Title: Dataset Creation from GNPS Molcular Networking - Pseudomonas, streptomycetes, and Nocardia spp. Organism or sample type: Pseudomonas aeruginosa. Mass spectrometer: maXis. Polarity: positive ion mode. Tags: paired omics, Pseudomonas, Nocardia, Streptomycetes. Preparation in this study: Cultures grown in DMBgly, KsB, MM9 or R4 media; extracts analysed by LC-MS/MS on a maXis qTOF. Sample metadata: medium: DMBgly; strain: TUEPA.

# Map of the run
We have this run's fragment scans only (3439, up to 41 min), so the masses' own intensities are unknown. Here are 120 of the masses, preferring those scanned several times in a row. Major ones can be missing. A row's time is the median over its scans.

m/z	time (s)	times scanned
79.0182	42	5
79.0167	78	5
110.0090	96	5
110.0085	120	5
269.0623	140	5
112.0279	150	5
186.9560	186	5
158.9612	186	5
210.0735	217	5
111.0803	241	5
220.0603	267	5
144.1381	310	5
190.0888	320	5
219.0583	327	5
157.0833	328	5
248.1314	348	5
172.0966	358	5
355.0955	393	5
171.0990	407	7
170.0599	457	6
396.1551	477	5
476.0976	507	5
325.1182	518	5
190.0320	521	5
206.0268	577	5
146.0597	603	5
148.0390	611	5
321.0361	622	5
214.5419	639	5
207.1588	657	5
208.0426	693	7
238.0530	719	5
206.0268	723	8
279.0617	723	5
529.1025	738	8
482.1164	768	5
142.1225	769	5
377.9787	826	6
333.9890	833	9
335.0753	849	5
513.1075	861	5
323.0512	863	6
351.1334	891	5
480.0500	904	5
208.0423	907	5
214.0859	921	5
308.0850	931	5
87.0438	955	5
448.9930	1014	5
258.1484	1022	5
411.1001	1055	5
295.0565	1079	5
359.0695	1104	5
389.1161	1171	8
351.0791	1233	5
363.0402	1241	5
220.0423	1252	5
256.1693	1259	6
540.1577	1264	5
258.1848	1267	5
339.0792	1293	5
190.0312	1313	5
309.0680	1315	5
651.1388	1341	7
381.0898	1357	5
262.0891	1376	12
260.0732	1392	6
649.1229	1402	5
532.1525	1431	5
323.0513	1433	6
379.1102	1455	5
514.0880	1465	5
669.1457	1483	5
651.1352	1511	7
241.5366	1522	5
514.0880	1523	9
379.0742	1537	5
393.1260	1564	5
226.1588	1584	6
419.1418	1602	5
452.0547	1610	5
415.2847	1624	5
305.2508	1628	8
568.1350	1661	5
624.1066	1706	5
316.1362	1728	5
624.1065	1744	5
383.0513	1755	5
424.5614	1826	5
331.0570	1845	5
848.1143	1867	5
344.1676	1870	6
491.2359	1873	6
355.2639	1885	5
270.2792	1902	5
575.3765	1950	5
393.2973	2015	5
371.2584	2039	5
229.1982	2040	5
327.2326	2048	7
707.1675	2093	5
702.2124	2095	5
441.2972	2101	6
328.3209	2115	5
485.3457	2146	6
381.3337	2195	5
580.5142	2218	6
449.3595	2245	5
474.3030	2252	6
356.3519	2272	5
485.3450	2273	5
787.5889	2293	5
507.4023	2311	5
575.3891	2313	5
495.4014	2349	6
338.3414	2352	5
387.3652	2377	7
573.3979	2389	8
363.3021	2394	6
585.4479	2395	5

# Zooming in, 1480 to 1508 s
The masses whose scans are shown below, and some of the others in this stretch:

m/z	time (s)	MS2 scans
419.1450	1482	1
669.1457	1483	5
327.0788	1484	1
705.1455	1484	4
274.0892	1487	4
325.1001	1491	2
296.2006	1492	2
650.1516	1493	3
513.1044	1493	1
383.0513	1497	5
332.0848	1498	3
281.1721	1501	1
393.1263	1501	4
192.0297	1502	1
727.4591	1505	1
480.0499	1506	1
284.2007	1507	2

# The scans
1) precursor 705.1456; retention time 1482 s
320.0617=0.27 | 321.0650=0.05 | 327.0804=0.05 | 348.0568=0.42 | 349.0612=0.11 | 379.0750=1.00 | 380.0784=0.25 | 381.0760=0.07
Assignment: Candidate ion formulas, none certain: C23H33N2O23+, score 0.16.

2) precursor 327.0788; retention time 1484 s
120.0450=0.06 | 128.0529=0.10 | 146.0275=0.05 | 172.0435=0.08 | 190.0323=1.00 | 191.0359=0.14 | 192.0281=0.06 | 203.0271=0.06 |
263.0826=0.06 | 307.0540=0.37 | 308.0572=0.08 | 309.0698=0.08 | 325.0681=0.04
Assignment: Tentative composition C17H15N2O3S+. (p = 0.72).
Peaks:
- 309.0698 = C17H13N2O2S+ loss of H2O
- 263.0826 = C16H11N2O2+ loss of CH4OS
- 203.0271 = C10H7N2OS+
- 172.0435 = C7H10NO2S+
- 146.0275 = C5H8NO2S+
- 120.0450 = C7H6NO+

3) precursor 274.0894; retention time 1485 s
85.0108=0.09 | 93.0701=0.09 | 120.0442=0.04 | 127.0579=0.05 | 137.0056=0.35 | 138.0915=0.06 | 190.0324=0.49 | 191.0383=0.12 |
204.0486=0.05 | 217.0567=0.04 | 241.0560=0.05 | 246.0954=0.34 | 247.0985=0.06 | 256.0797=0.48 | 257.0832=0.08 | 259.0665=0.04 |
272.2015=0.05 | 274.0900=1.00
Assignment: Ion C15H16NO2S+, likely [M+H]+ of C15H15NO2S; structure open. (p = 0.94).
Peaks:
- 274.0900 = C15H16NO2S+ precursor
- 256.0797 = C15H14NOS+ loss of H2O
- 246.0954 = C14H16NOS+ loss of CO
- 204.0486 = C11H10NOS+ loss of C4H6O
- 138.0915 = C8H12NO+
- 137.0056 = C7H5OS+
- 127.0579 = C7H11S+
- 120.0442 = C7H6NO+
- 93.0701 = C7H9+
- 85.0108 = C4H5S+

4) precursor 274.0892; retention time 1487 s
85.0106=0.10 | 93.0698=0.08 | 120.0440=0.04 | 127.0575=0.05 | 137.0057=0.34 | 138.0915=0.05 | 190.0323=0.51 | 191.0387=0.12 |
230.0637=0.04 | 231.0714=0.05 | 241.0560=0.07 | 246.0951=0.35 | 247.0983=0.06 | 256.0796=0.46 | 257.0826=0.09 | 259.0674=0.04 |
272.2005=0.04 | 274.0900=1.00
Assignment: Ion C15H16NO2S+, likely [M+H]+ of C15H15NO2S; structure open. (p = 0.94).
Peaks:
- 274.0900 = C15H16NO2S+ precursor
- 256.0796 = C15H14NOS+ loss of H2O
- 246.0951 = C14H16NOS+ loss of CO
- 241.0560 = C14H11NOS+•
- 231.0714 = C13H13NOS+•
- 230.0637 = C13H12NOS+ loss of C2H4O
- 138.0915 = C8H12NO+
- 137.0057 = C7H5OS+
- 127.0575 = C7H11S+
- 120.0440 = C7H6NO+
- 93.0698 = C7H9+
- 85.0106 = C4H5S+

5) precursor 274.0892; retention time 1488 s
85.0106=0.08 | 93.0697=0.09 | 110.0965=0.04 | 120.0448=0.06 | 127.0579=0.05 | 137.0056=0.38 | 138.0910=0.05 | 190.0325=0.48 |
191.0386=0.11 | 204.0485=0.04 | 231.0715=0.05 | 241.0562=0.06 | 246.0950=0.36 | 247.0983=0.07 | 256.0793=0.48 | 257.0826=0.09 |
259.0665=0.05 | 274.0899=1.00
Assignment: Ion C15H16NO2S+, likely [M+H]+ of C15H15NO2S; structure open. (p = 0.94).
Peaks:
- 274.0899 = C15H16NO2S+ precursor
- 256.0793 = C15H14NOS+ loss of H2O
- 246.0950 = C14H16NOS+ loss of CO
- 241.0562 = C14H11NOS+•
- 231.0715 = C13H13NOS+•
- 204.0485 = C11H10NOS+ loss of C4H6O
- 138.0910 = C8H12NO+
- 137.0056 = C7H5OS+
- 127.0579 = C7H11S+
- 120.0448 = C7H6NO+
- 110.0965 = C7H12N+
- 93.0697 = C7H9+
- 85.0106 = C4H5S+

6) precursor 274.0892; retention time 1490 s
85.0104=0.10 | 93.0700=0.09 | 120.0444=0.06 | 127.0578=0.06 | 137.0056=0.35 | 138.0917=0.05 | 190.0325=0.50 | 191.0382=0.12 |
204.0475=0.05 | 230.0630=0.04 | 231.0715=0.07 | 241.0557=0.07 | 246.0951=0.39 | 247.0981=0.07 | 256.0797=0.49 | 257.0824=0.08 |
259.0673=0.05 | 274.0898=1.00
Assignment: Ion C15H16NO2S+, likely [M+H]+ of C15H15NO2S; structure open. (p = 0.94).
Peaks:
- 274.0898 = C15H16NO2S+ precursor
- 256.0797 = C15H14NOS+ loss of H2O
- 246.0951 = C14H16NOS+ loss of CO
- 241.0557 = C14H11NOS+•
- 231.0715 = C13H13NOS+•
- 230.0630 = C13H12NOS+ loss of C2H4O
- 204.0475 = C11H10NOS+ loss of C4H6O
- 138.0917 = C8H12NO+
- 137.0056 = C7H5OS+
- 127.0578 = C7H11S+
- 120.0444 = C7H6NO+
- 93.0700 = C7H9+
- 85.0104 = C4H5S+

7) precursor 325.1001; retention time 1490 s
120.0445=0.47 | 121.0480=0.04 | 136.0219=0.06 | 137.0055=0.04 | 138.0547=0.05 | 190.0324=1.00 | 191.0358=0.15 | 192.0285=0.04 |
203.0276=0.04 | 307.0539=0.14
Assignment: Candidate ion formulas, none certain: C18H17N2O2S+, score 0.34; C12H18N2NaO7+, score 0.11.

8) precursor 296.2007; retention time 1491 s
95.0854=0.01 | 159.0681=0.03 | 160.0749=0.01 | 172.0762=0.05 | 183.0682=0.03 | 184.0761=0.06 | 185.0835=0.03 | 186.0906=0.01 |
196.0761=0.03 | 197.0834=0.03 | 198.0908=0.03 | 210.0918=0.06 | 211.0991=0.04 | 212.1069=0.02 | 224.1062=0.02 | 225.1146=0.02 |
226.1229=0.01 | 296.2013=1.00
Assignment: Formula only (level 4): ion C20H26NO+; adduct uncertain.
Peaks:
- 296.2013 = C20H26NO+ precursor
- 226.1229 = C15H16NO+ loss of C5H10
- 225.1146 = C15H15NO+•
- 212.1069 = C14H14NO+ loss of C6H12
- 211.0991 = C14H13NO+•
- 210.0918 = C14H12NO+ loss of C6H14
- 198.0908 = C13H12NO+ loss of C7H14
- 197.0834 = C13H11NO+•
- 196.0761 = C13H10NO+
- 186.0906 = C12H12NO+
- 185.0835 = C12H11NO+•
- 184.0761 = C12H10NO+
- 183.0682 = C12H9NO+•
- 172.0762 = C11H10NO+
- 160.0749 = C10H10NO+
- 159.0681 = C10H9NO+•
- 95.0854 = C7H11+

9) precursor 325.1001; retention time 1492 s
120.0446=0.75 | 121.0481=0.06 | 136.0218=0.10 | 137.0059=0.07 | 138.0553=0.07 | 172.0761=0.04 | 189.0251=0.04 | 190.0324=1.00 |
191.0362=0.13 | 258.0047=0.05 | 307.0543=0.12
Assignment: Candidate ion formulas, none certain: C18H17N2O2S+, score 0.77; C12H18N2NaO7+, score 0.12. If right, neutral C18H16N2O2S, [M+H]+. Assuming C18H17N2O2S+: peaks explained: 172.0761 C11H10NO+, 138.0553 C7H8NO2+, 137.0059 C7H5OS+, 136.0218 C7H6NS+, 120.0446 C7H6NO+.

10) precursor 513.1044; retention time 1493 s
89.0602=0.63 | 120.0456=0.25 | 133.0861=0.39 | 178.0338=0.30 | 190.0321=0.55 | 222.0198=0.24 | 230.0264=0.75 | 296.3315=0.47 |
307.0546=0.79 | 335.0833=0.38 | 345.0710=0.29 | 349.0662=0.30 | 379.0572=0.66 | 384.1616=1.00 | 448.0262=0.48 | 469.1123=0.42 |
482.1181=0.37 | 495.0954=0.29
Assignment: Neutral losses: H2O to 495.0954. Low-mass fragments fit 133.0861 C6H13O3+, 89.0602 C4H9O2+. Commonly read as 133.0861 (polyethylene glycol unit), 89.0602 (polyethylene glycol unit), though other structures fit.

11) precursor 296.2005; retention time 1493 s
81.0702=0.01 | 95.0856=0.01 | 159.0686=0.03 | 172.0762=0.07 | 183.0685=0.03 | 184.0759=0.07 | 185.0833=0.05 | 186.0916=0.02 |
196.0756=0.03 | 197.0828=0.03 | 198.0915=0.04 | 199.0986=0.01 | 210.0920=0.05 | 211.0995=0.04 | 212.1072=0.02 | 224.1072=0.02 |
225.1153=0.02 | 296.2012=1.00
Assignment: The ion is best explained as C20H26NO+.
Peaks:
- 296.2012 = C20H26NO+ precursor
- 225.1153 = C15H15NO+•
- 224.1072 = C15H14NO+ loss of C5H12
- 212.1072 = C14H14NO+ loss of C6H12
- 211.0995 = C14H13NO+•
- 210.0920 = C14H12NO+ loss of C6H14
- 199.0986 = C13H13NO+•
- 198.0915 = C13H12NO+ loss of C7H14
- 197.0828 = C13H11NO+•
- 196.0756 = C13H10NO+
- 186.0916 = C12H12NO+
- 185.0833 = C12H11NO+•
- 184.0759 = C12H10NO+
- 183.0685 = C12H9NO+•
- 172.0762 = C11H10NO+
- 159.0686 = C10H9NO+•
- 95.0856 = C7H11+
- 81.0702 = C6H9+

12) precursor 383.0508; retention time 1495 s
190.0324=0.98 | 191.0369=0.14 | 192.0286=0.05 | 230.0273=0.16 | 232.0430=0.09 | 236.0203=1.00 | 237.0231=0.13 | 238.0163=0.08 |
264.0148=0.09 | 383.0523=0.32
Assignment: Ion C19H15N2O3S2+, likely [M+H]+ of C19H14N2O3S2; structure open. (p = 0.87).
Peaks:
- 383.0523 = C19H15N2O3S2+ precursor
- 264.0148 = C12H10NO2S2+
- 236.0203 = C11H10NOS2+
- 232.0430 = C12H10NO2S+
- 230.0273 = C12H8NO2S+
Chance of each structure for C19H14N2O3S2 [M+H]+:
- O=C1N=C(c2ccccc2O)SC1Cc1csc(-c2ccccc2O)n1 (in silico), p=0.08
- O=C1N=C(c2ccc(O)cc2)SC1Cc1csc(-c2ccc(O)cc2)n1 (in silico), p=0.03
- none of these, p=0.89

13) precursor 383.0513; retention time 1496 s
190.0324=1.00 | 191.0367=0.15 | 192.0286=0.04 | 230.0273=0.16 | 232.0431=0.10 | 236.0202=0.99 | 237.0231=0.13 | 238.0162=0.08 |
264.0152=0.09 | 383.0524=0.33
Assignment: Ion C19H15N2O3S2+, likely [M+H]+ of C19H14N2O3S2; structure open. (p = 0.87).
Peaks:
- 383.0524 = C19H15N2O3S2+ precursor
- 264.0152 = C12H10NO2S2+
- 236.0202 = C11H10NOS2+
- 232.0431 = C12H10NO2S+
- 230.0273 = C12H8NO2S+
Chance of each structure for C19H14N2O3S2 [M+H]+:
- O=C1N=C(c2ccccc2O)SC1Cc1csc(-c2ccccc2O)n1 (in silico), p=0.08
- O=C1N=C(c2ccc(O)cc2)SC1Cc1csc(-c2ccc(O)cc2)n1 (in silico), p=0.03
- none of these, p=0.89

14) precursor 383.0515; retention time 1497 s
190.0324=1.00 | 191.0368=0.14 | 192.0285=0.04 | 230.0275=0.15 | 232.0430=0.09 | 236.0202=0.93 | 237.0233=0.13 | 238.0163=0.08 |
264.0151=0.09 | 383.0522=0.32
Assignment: Ion C19H15N2O3S2+, likely [M+H]+ of C19H14N2O3S2; structure open. (p = 0.87).
Peaks:
- 383.0522 = C19H15N2O3S2+ precursor
- 264.0151 = C12H10NO2S2+
- 236.0202 = C11H10NOS2+
- 232.0430 = C12H10NO2S+
- 230.0275 = C12H8NO2S+
Chance of each structure for C19H14N2O3S2 [M+H]+:
- O=C1N=C(c2ccccc2O)SC1Cc1csc(-c2ccccc2O)n1 (in silico), p=0.08
- O=C1N=C(c2ccc(O)cc2)SC1Cc1csc(-c2ccc(O)cc2)n1 (in silico), p=0.03
- none of these, p=0.89

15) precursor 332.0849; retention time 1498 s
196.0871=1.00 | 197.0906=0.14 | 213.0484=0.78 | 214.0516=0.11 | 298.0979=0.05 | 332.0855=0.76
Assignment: Tentative composition C19H14N3OS+. (p = 0.66).
Peaks:
- 332.0855 = C19H14N3OS+ precursor
- 298.0979 = C19H12N3O+ loss of H2S
- 213.0484 = C12H9N2S+
- 196.0871 = C12H10N3+

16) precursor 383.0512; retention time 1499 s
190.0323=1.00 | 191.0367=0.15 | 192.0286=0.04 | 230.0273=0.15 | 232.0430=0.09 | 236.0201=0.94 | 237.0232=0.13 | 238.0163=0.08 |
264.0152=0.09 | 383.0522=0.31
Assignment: Ion C19H15N2O3S2+, likely [M+H]+ of C19H14N2O3S2; structure open. (p = 0.87).
Peaks:
- 383.0522 = C19H15N2O3S2+ precursor
- 264.0152 = C12H10NO2S2+
- 236.0201 = C11H10NOS2+
- 232.0430 = C12H10NO2S+
- 230.0273 = C12H8NO2S+
Chance of each structure for C19H14N2O3S2 [M+H]+:
- O=C1N=C(c2ccccc2O)SC1Cc1csc(-c2ccccc2O)n1 (in silico), p=0.08
- O=C1N=C(c2ccc(O)cc2)SC1Cc1csc(-c2ccc(O)cc2)n1 (in silico), p=0.03
- none of these, p=0.89

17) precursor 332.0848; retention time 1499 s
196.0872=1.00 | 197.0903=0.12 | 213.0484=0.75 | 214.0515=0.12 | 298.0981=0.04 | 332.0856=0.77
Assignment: Tentative composition C19H14N3OS+. (p = 0.66).
Peaks:
- 332.0856 = C19H14N3OS+ precursor
- 298.0981 = C19H12N3O+ loss of H2S
- 213.0484 = C12H9N2S+
- 196.0872 = C12H10N3+

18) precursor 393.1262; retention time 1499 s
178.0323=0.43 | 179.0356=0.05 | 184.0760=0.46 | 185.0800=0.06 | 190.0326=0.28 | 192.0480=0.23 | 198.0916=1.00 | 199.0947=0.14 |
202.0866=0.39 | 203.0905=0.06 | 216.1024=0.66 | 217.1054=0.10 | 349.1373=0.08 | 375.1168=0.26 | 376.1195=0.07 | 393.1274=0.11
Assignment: Neutral losses: H2O to 375.1168. Candidate ion formulas, none certain: C19H22FN2O4S+, score 0.46.

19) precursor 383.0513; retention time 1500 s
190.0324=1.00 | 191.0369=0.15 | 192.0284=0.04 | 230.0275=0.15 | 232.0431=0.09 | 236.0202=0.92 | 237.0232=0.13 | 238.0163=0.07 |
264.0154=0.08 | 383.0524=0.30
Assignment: Ion C19H15N2O3S2+, likely [M+H]+ of C19H14N2O3S2; structure open. (p = 0.87).
Peaks:
- 383.0524 = C19H15N2O3S2+ precursor
- 264.0154 = C12H10NO2S2+
- 236.0202 = C11H10NOS2+
- 232.0431 = C12H10NO2S+
- 230.0275 = C12H8NO2S+
Chance of each structure for C19H14N2O3S2 [M+H]+:
- O=C1N=C(c2ccccc2O)SC1Cc1csc(-c2ccccc2O)n1 (in silico), p=0.08
- O=C1N=C(c2ccc(O)cc2)SC1Cc1csc(-c2ccc(O)cc2)n1 (in silico), p=0.03
- none of these, p=0.89

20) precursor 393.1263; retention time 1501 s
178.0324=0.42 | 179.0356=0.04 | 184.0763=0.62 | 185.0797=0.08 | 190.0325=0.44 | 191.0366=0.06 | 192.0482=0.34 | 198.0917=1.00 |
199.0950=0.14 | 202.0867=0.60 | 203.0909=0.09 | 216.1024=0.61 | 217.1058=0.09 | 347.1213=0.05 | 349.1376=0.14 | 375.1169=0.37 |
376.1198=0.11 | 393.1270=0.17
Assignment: Neutral losses: H2O to 375.1169, CO2 to 349.1376. Candidate ion formulas, none certain: C19H22FN2O4S+, score 0.45.

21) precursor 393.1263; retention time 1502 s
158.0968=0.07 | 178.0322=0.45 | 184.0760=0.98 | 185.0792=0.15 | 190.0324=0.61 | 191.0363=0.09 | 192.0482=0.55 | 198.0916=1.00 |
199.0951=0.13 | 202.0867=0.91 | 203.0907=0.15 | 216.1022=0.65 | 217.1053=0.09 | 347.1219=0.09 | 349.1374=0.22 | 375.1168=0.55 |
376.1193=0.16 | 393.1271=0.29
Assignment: Neutral losses: H2O to 375.1168, CO2 to 349.1374. Low-mass fragments fit 158.0968 C11H12N+. Candidate ion formulas, none certain: C19H22FN2O4S+, score 0.46; C16H22N2NaO8+, score 0.16.

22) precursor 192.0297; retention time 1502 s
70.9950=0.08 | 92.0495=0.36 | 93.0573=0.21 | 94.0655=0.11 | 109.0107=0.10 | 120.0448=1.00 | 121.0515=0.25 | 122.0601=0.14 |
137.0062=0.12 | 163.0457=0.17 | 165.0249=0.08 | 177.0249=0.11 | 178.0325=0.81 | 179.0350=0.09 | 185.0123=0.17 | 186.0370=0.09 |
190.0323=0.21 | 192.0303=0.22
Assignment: Not annotated.

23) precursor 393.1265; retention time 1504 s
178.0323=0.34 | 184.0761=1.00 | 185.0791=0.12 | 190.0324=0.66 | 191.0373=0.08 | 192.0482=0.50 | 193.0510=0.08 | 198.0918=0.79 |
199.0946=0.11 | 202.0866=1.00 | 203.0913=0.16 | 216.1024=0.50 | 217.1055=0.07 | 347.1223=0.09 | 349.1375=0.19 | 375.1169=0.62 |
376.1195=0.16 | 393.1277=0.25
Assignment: Neutral losses: H2O to 375.1169, CO2 to 349.1375.

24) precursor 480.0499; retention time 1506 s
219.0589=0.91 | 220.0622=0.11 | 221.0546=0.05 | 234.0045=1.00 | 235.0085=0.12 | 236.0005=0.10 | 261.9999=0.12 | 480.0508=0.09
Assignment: Tentative composition C23H18N3O3S3+. (p = 0.60).
Peaks:
- 480.0508 = C23H18N3O3S3+ precursor
- 261.9999 = C12H8NO2S2+
- 234.0045 = C11H8NOS2+
- 219.0589 = C11H11N2OS+
Chance of each structure for C23H17N3O3S3 [M+H]+:
- N#Cc1c(NC(=O)COC(=O)c2ccc(-c3nc4ccccc4s3)s2)sc2c1CCCC2, p=0.14
- Cc1nc2c(cc(OCC(=O)Nc3ccc(NC(=O)c4cccs4)cc3)c3ccsc32)s1, p=0.09
- none of these, p=0.77

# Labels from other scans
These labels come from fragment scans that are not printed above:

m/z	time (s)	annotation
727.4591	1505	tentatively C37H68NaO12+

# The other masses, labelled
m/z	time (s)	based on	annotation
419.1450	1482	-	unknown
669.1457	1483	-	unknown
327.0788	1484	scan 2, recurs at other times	tentatively C17H15N2O3S+ (perhaps background, or a peak's tail)
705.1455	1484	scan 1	unknown
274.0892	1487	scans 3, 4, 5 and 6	probably C15H15NO2S [M+H]+
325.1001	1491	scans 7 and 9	unknown
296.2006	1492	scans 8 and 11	C20H26NO+
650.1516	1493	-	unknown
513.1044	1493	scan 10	unknown
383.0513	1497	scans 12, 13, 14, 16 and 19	probably C19H14N2O3S2 [M+H]+
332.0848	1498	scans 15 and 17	tentatively C19H14N3OS+
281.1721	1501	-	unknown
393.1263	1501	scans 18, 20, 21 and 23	unknown
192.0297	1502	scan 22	unknown
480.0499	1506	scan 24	tentatively C23H18N3O3S3+
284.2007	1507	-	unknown